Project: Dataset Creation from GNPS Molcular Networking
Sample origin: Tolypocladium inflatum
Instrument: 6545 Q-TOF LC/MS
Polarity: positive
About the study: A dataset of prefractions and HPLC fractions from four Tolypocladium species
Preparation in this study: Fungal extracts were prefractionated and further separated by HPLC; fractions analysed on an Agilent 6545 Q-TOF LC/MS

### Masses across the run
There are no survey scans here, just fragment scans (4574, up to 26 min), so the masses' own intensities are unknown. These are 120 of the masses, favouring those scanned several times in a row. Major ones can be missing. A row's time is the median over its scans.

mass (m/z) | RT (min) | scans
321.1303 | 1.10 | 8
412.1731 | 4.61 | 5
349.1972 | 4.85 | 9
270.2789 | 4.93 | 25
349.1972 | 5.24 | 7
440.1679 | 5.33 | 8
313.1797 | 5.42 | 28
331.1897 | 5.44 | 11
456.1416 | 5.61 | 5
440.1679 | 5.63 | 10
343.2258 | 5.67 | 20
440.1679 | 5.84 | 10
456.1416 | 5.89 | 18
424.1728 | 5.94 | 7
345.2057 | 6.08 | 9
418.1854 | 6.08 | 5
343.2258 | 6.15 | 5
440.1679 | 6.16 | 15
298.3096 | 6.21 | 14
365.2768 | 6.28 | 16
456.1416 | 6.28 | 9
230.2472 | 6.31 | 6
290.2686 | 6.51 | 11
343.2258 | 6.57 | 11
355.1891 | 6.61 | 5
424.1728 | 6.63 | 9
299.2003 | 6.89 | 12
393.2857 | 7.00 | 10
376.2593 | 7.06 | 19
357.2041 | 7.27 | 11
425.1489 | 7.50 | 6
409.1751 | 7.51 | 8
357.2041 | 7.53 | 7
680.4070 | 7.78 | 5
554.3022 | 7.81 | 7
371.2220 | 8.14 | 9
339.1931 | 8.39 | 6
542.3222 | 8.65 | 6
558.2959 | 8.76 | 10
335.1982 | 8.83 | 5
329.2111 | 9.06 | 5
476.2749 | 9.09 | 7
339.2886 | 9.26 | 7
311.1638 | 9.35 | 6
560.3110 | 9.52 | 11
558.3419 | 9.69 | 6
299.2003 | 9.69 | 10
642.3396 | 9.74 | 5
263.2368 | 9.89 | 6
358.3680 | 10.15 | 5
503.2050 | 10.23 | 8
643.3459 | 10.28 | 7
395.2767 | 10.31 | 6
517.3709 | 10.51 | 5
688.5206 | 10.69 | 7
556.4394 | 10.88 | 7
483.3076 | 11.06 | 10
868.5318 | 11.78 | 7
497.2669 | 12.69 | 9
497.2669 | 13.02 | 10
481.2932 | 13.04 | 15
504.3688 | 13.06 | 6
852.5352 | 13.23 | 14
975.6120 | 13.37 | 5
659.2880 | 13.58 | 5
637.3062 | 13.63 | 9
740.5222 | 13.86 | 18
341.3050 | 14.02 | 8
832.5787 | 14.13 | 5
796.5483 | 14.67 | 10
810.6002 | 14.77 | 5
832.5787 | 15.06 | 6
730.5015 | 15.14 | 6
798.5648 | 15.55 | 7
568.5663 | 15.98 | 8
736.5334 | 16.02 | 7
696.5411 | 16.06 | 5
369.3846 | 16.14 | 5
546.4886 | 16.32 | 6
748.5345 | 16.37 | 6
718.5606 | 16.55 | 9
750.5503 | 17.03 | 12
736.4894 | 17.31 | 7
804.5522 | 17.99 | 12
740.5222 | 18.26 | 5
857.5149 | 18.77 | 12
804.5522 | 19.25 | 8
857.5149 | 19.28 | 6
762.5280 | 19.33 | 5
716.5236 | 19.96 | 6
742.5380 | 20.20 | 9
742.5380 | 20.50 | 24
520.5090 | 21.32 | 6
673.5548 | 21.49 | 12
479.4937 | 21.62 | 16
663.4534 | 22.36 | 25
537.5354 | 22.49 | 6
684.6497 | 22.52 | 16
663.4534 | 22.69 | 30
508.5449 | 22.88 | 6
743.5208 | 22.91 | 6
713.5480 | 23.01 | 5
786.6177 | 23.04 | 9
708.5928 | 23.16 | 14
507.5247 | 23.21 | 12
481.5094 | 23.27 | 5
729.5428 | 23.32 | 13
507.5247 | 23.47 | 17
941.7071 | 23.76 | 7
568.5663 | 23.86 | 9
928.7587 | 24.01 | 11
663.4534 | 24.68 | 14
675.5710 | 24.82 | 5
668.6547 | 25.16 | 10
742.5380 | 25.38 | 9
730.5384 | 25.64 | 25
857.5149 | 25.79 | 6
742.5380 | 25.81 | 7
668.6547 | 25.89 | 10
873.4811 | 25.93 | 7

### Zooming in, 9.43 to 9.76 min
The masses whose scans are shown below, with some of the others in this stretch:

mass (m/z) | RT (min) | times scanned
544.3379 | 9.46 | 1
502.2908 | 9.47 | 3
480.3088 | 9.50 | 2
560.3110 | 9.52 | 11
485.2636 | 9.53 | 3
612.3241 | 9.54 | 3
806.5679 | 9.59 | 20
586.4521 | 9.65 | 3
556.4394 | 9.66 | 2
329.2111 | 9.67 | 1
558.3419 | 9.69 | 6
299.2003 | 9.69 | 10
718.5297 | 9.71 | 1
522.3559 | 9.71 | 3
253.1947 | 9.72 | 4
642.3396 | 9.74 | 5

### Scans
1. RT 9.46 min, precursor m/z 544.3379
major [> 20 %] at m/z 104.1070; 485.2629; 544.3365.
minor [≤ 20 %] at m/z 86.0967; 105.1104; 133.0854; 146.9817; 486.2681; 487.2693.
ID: Lipid LPC 18:1 (C26H52NO7P, [M+Na]+), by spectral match. The chain is known only by its carbons and double bonds.
Fragment ions: m/z 544.3365 precursor; m/z 485.2629 C23H43NaO7P+ (loss of C3H9N); m/z 146.9817 C2H5NaO4P+; m/z 104.1070 C5H14NO+; m/z 86.0967 C5H12N+

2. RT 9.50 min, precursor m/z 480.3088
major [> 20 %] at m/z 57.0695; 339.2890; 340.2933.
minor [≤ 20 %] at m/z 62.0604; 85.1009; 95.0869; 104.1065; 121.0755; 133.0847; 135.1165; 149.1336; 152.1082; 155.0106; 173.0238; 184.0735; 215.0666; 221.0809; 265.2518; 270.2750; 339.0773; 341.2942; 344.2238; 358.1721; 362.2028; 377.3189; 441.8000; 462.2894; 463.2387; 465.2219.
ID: Ion formula C23H47NO7P+; adduct and structure open. Estimated probability 1.00. Class: Glycerophospholipids.
Fragment ions: m/z 377.3189 C21H46O3P+; m/z 339.2890 C21H39O3+; m/z 265.2518 C18H33O+; m/z 221.0809 C12H13O4+; m/z 184.0735 C5H15NO4P+; m/z 155.0106 C3H8O5P+; m/z 135.1165 C10H15+; m/z 104.1065 C5H14NO+; m/z 85.1009 C6H13+; m/z 62.0604 C2H8NO+; m/z 57.0695 C4H9+

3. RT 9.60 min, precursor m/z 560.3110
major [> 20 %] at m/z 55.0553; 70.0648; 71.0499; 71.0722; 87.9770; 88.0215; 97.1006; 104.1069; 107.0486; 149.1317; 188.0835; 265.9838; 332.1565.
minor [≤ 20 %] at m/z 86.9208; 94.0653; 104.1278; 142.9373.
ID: Comes out with scan 1, and together they fit one molecule, C26H52NO7P, as [M+Na]+ there and [M+K]+ here. Likely the lipid LPC 18:1 (C26H52NO7P, [M+K]+). A better scan would help confirm this. Estimated probability 0.83.
Fragment ions: m/z 149.1317 C11H17+; m/z 107.0486 C7H7O+; m/z 104.1069 C5H14NO+; m/z 97.1006 C7H13+; m/z 94.0653 C6H8N+; m/z 71.0499 C4H7O+; m/z 70.0648 C4H8N+

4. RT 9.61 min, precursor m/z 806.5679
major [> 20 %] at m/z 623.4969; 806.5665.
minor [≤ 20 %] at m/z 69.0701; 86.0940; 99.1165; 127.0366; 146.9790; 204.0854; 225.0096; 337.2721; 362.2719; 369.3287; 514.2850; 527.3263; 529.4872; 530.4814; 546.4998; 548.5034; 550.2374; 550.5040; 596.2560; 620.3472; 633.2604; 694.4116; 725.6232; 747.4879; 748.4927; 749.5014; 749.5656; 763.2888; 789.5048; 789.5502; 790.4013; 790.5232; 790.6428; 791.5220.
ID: Likely the lipid PC O-36:4;O (C44H82NO8P, [M+Na]+).

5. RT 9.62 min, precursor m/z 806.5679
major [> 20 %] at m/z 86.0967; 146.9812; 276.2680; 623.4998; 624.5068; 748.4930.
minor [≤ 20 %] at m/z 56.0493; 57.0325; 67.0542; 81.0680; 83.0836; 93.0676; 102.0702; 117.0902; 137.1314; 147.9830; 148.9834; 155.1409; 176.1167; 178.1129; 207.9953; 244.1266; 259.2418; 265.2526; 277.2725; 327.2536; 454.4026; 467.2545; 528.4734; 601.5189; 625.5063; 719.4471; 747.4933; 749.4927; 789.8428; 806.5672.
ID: A weak lead: PC 36:3, C44H82NO8P, [M+Na]+. Estimated probability 0.58.
Fragment ions: m/z 806.5672 precursor; m/z 747.4933 C41H73NaO8P+ (loss of C3H9N); m/z 601.5189 C39H69O4+; m/z 467.2545 C23H41NaO6P+; m/z 454.4026 C29H53NNaO+; m/z 327.2536 C19H35O4+; m/z 276.2680 C19H34N+; m/z 265.2526 C18H33O+; m/z 259.2418 C19H31+; m/z 146.9812 C2H5NaO4P+; m/z 117.0902 C6H13O2+; m/z 86.0967 C5H12N+; m/z 67.0542 C5H7+; m/z 56.0493 C3H6N+

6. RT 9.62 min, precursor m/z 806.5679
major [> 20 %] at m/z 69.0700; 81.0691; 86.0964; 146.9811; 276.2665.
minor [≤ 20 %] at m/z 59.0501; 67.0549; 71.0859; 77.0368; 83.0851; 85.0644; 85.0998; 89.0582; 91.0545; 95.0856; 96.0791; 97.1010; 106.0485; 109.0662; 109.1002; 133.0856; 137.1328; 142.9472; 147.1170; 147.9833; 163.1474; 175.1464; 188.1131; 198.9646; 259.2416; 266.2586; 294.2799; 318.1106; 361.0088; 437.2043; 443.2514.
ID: Likely the lipid PC 36:3 (C44H82NO8P, [M+Na]+). A better scan would help confirm this. Estimated probability 0.75.
Fragment ions: m/z 294.2799 C19H36NO+; m/z 276.2665 C17H35NNa+; m/z 259.2416 C19H31+; m/z 198.9646 C3H4O8P+; m/z 163.1474 C12H19+; m/z 147.1170 C11H15+; m/z 146.9811 C2H5NaO4P+; m/z 137.1328 C10H17+; m/z 97.1010 C7H13+; m/z 96.0791 C4H11NNa+; m/z 95.0856 C7H11+; m/z 91.0545 C7H7+; m/z 86.0964 C5H12N+; m/z 85.0644 C5H9O+; m/z 83.0851 C6H11+; m/z 81.0691 C6H9+; m/z 71.0859 C5H11+; m/z 69.0700 C5H9+; m/z 67.0549 C5H7+; m/z 59.0501 C3H7O+

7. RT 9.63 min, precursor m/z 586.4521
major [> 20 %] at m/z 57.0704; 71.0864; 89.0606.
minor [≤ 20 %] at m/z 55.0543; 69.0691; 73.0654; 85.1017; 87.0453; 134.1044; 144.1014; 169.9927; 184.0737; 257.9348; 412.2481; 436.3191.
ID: Ion formula probably C29H64NO10+. Estimated probability 0.53.
Fragment ions: m/z 89.0606 C4H9O2+; m/z 85.1017 C6H13+; m/z 73.0654 C4H9O+; m/z 71.0864 C5H11+; m/z 69.0691 C5H9+; m/z 57.0704 C4H9+; m/z 55.0543 C4H7+

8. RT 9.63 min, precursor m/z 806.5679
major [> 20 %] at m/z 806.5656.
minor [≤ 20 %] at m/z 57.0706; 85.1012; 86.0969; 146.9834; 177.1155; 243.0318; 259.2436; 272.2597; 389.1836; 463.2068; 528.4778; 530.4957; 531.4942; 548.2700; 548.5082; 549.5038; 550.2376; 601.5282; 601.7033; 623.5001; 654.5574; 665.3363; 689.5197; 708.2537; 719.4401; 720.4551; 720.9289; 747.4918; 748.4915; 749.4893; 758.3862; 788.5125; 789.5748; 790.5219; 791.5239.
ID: A weak lead: PC 36:3, C44H82NO8P, [M+Na]+.

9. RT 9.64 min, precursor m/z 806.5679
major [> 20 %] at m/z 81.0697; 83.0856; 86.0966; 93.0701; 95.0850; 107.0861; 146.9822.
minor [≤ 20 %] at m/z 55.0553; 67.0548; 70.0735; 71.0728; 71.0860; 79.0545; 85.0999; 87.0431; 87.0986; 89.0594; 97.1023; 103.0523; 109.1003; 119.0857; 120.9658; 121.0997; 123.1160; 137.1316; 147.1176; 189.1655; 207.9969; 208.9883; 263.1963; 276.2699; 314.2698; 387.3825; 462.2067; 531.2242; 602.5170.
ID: C44H82NNaO8P+; most likely C44H82NO8P as [M+Na]+. No structure assigned. Estimated probability 0.73.
Fragment ions: m/z 387.3825 C24H51O3+; m/z 314.2698 C18H36NO3+; m/z 147.1176 C11H15+; m/z 146.9822 C2H5NaO4P+; m/z 137.1316 C10H17+; m/z 123.1160 C9H15+; m/z 119.0857 C9H11+; m/z 109.1003 C8H13+; m/z 107.0861 C8H11+; m/z 95.0850 C7H11+; m/z 93.0701 C7H9+; m/z 86.0966 C5H12N+; m/z 83.0856 C6H11+; m/z 81.0697 C6H9+; m/z 79.0545 C6H7+; m/z 71.0860 C5H11+; m/z 67.0548 C5H7+

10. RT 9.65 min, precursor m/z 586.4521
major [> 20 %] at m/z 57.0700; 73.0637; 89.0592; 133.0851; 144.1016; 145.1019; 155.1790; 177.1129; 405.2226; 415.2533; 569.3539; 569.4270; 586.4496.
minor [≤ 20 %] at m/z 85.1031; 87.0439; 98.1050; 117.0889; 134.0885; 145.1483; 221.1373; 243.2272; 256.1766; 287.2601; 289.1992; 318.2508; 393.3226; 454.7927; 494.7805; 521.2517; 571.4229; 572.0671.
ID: Ion formula C29H64NO10+; adduct and structure open. Estimated probability 0.91.
Fragment ions: m/z 586.4496 precursor; m/z 569.4270 C29H61O10+ (loss of NH3); m/z 415.2533 C18H39O10+; m/z 287.2601 C20H33N+•; m/z 177.1129 C8H17O4+; m/z 155.1790 C11H23+; m/z 145.1019 C11H13+; m/z 133.0851 C6H13O3+; m/z 89.0592 C4H9O2+; m/z 87.0439 C4H7O2+; m/z 57.0700 C4H9+

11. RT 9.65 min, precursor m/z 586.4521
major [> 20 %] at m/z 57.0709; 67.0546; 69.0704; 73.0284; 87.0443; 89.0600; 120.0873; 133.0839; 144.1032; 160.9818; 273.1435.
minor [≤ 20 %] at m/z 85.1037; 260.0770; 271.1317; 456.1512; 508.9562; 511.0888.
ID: Ion formula probably C29H64NO10+. Estimated probability 0.62.
Fragment ions: m/z 89.0600 C4H9O2+; m/z 87.0443 C4H7O2+; m/z 73.0284 C3H5O2+; m/z 69.0704 C5H9+; m/z 67.0546 C5H7+; m/z 57.0709 C4H9+

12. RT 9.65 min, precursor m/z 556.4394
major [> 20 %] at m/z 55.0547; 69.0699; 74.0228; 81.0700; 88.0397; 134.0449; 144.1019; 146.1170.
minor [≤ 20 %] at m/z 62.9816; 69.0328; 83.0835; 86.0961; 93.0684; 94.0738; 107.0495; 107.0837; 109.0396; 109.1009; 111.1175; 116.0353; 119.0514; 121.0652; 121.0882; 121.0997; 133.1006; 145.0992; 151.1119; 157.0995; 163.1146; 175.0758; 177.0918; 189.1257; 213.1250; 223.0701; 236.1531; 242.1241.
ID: Tentative formulas, best first: C32H62NO4S+ 0.75. Assuming C32H62NO4S+: assigned ions: 177.0918 C11H13O2+, 175.0758 C11H11O2+, 163.1146 C8H19OS+, 151.1119 C10H15O+, 146.1170 C7H16NO2+, 144.1019 C7H14NO2+, 134.0449 C4H8NO4+, 133.1006 C10H13+, 121.0652 C8H9O+, 111.1175 C8H15+, 109.1009 C8H13+, 107.0495 C7H7O+, 88.0397 C3H6NO2+, 86.0961 C5H12N+, 81.0700 C6H9+, 74.0228 C2H4NO2+, 69.0699 C5H9+, 69.0328 C4H5O+, 55.0547 C4H7+. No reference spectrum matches.

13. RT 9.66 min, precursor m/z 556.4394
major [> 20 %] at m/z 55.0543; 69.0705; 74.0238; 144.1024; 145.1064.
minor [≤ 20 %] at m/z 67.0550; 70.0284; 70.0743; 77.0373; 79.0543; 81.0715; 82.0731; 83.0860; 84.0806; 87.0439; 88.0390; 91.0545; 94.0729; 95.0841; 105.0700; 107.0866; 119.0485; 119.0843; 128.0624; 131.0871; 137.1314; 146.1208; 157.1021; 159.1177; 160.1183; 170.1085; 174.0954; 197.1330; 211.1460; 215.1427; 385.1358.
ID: Small ions: 144.1024 C7H14NO2+, 105.0700 C8H9+, 91.0545 C7H7+, 88.0390 C3H6NO2+, 87.0439 C4H7O2+, 84.0806 C5H10N+, 83.0860 C6H11+, 79.0543 C6H7+, 74.0238 C2H4NO2+, 55.0543 C4H7+. No confident formula. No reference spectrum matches.

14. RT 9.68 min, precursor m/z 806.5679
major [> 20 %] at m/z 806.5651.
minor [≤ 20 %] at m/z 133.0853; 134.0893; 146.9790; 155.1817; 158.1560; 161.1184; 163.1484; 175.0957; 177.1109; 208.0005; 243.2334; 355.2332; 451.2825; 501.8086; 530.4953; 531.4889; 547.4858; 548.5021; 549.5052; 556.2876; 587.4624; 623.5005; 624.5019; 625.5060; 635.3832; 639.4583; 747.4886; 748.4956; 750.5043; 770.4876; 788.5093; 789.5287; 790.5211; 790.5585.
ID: Ion formula probably C44H82NNaO8P+.

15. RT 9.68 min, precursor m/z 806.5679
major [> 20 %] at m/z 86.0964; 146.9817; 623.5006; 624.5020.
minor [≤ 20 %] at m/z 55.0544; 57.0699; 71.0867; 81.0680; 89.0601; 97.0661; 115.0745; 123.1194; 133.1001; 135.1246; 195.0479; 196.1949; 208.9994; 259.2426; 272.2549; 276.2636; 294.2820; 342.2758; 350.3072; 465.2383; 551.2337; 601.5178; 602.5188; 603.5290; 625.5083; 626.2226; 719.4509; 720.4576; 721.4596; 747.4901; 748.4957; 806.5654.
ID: A weak lead: PC 36:3, C44H82NO8P, [M+Na]+. Estimated probability 0.65.
Fragment ions: m/z 806.5654 precursor; m/z 720.4576 C38H68NNaO8P+ (loss of C6H14); m/z 465.2383 C23H39NaO6P+; m/z 259.2426 C19H31+; m/z 208.9994 C9H6O4P+; m/z 146.9817 C2H5NaO4P+; m/z 115.0745 C6H11O2+; m/z 86.0964 C5H12N+; m/z 57.0699 C4H9+

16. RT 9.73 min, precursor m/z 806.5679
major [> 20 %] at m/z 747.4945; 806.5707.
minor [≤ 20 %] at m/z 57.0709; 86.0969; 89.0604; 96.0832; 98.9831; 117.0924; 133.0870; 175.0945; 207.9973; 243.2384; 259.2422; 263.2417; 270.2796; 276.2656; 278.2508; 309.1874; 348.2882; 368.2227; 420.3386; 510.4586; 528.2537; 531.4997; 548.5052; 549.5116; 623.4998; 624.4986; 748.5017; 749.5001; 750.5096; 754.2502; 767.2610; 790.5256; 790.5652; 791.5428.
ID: A weak lead: PC 36:3, C44H82NO8P, [M+Na]+. Estimated probability 0.58.
Fragment ions: m/z 806.5707 precursor; m/z 748.5017 C41H74NaO8P+•; m/z 747.4945 C41H73NaO8P+ (loss of C3H9N); m/z 548.5052 C35H66NO3+; m/z 531.4997 C32H67O5+; m/z 368.2227 C23H30NO3+; m/z 348.2882 C20H39NNaO2+; m/z 276.2656 C17H35NNa+; m/z 270.2796 C17H36NO+; m/z 259.2422 C19H31+; m/z 207.9973 C3H8NNaO6P+; m/z 86.0969 C5H12N+

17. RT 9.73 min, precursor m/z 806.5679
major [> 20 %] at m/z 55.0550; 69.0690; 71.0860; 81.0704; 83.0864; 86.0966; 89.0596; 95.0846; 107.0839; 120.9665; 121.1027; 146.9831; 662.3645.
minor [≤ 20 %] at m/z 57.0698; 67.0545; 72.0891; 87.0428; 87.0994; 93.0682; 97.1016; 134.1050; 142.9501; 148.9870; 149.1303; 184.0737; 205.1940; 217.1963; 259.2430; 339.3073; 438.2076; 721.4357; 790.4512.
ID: Ion formula probably C44H82NNaO8P+. A better scan would help confirm this. Estimated probability 0.79.
Fragment ions: m/z 259.2430 C19H31+; m/z 142.9501 C2HNaO4P+; m/z 97.1016 C7H13+; m/z 95.0846 C7H11+; m/z 86.0966 C5H12N+; m/z 83.0864 C6H11+; m/z 81.0704 C6H9+; m/z 71.0860 C5H11+; m/z 69.0690 C5H9+; m/z 67.0545 C5H7+; m/z 57.0698 C4H9+; m/z 55.0550 C4H7+

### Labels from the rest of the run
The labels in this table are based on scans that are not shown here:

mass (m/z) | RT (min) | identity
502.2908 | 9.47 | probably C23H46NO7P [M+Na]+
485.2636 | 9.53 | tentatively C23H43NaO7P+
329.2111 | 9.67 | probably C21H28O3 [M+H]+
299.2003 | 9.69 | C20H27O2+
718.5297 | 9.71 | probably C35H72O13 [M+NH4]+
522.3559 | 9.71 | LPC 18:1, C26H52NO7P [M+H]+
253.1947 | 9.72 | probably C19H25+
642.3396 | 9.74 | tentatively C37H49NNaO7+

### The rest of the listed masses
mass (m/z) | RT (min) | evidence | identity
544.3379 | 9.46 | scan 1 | putatively LPC 18:1, C26H52NO7P [M+Na]+
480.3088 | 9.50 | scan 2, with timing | probably [M+H]+ of the molecule that gives 502.2908 (C23H46NO7P)
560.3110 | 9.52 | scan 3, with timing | probably [M+K]+ of the molecule that gives 544.3379 (putatively LPC 18:1)
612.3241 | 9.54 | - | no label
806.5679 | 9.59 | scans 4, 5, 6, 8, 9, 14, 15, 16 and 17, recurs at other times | likely PC O-36:4;O, C44H82NO8P [M+Na]+ (perhaps background, or a peak's tail)
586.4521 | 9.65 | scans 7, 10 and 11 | tentatively C29H64NO10+
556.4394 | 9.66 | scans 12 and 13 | no label
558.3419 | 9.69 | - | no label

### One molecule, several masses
- At 9.46 min, 2 masses probably come from one molecule, putatively LPC 18:1 (C26H52NO7P): 544.3379 [M+Na]+ and 560.3110 [M+K]+.
- At 9.47 min, 2 masses probably come from one molecule, C23H46NO7P: 502.2908 [M+Na]+ and 480.3088 [M+H]+.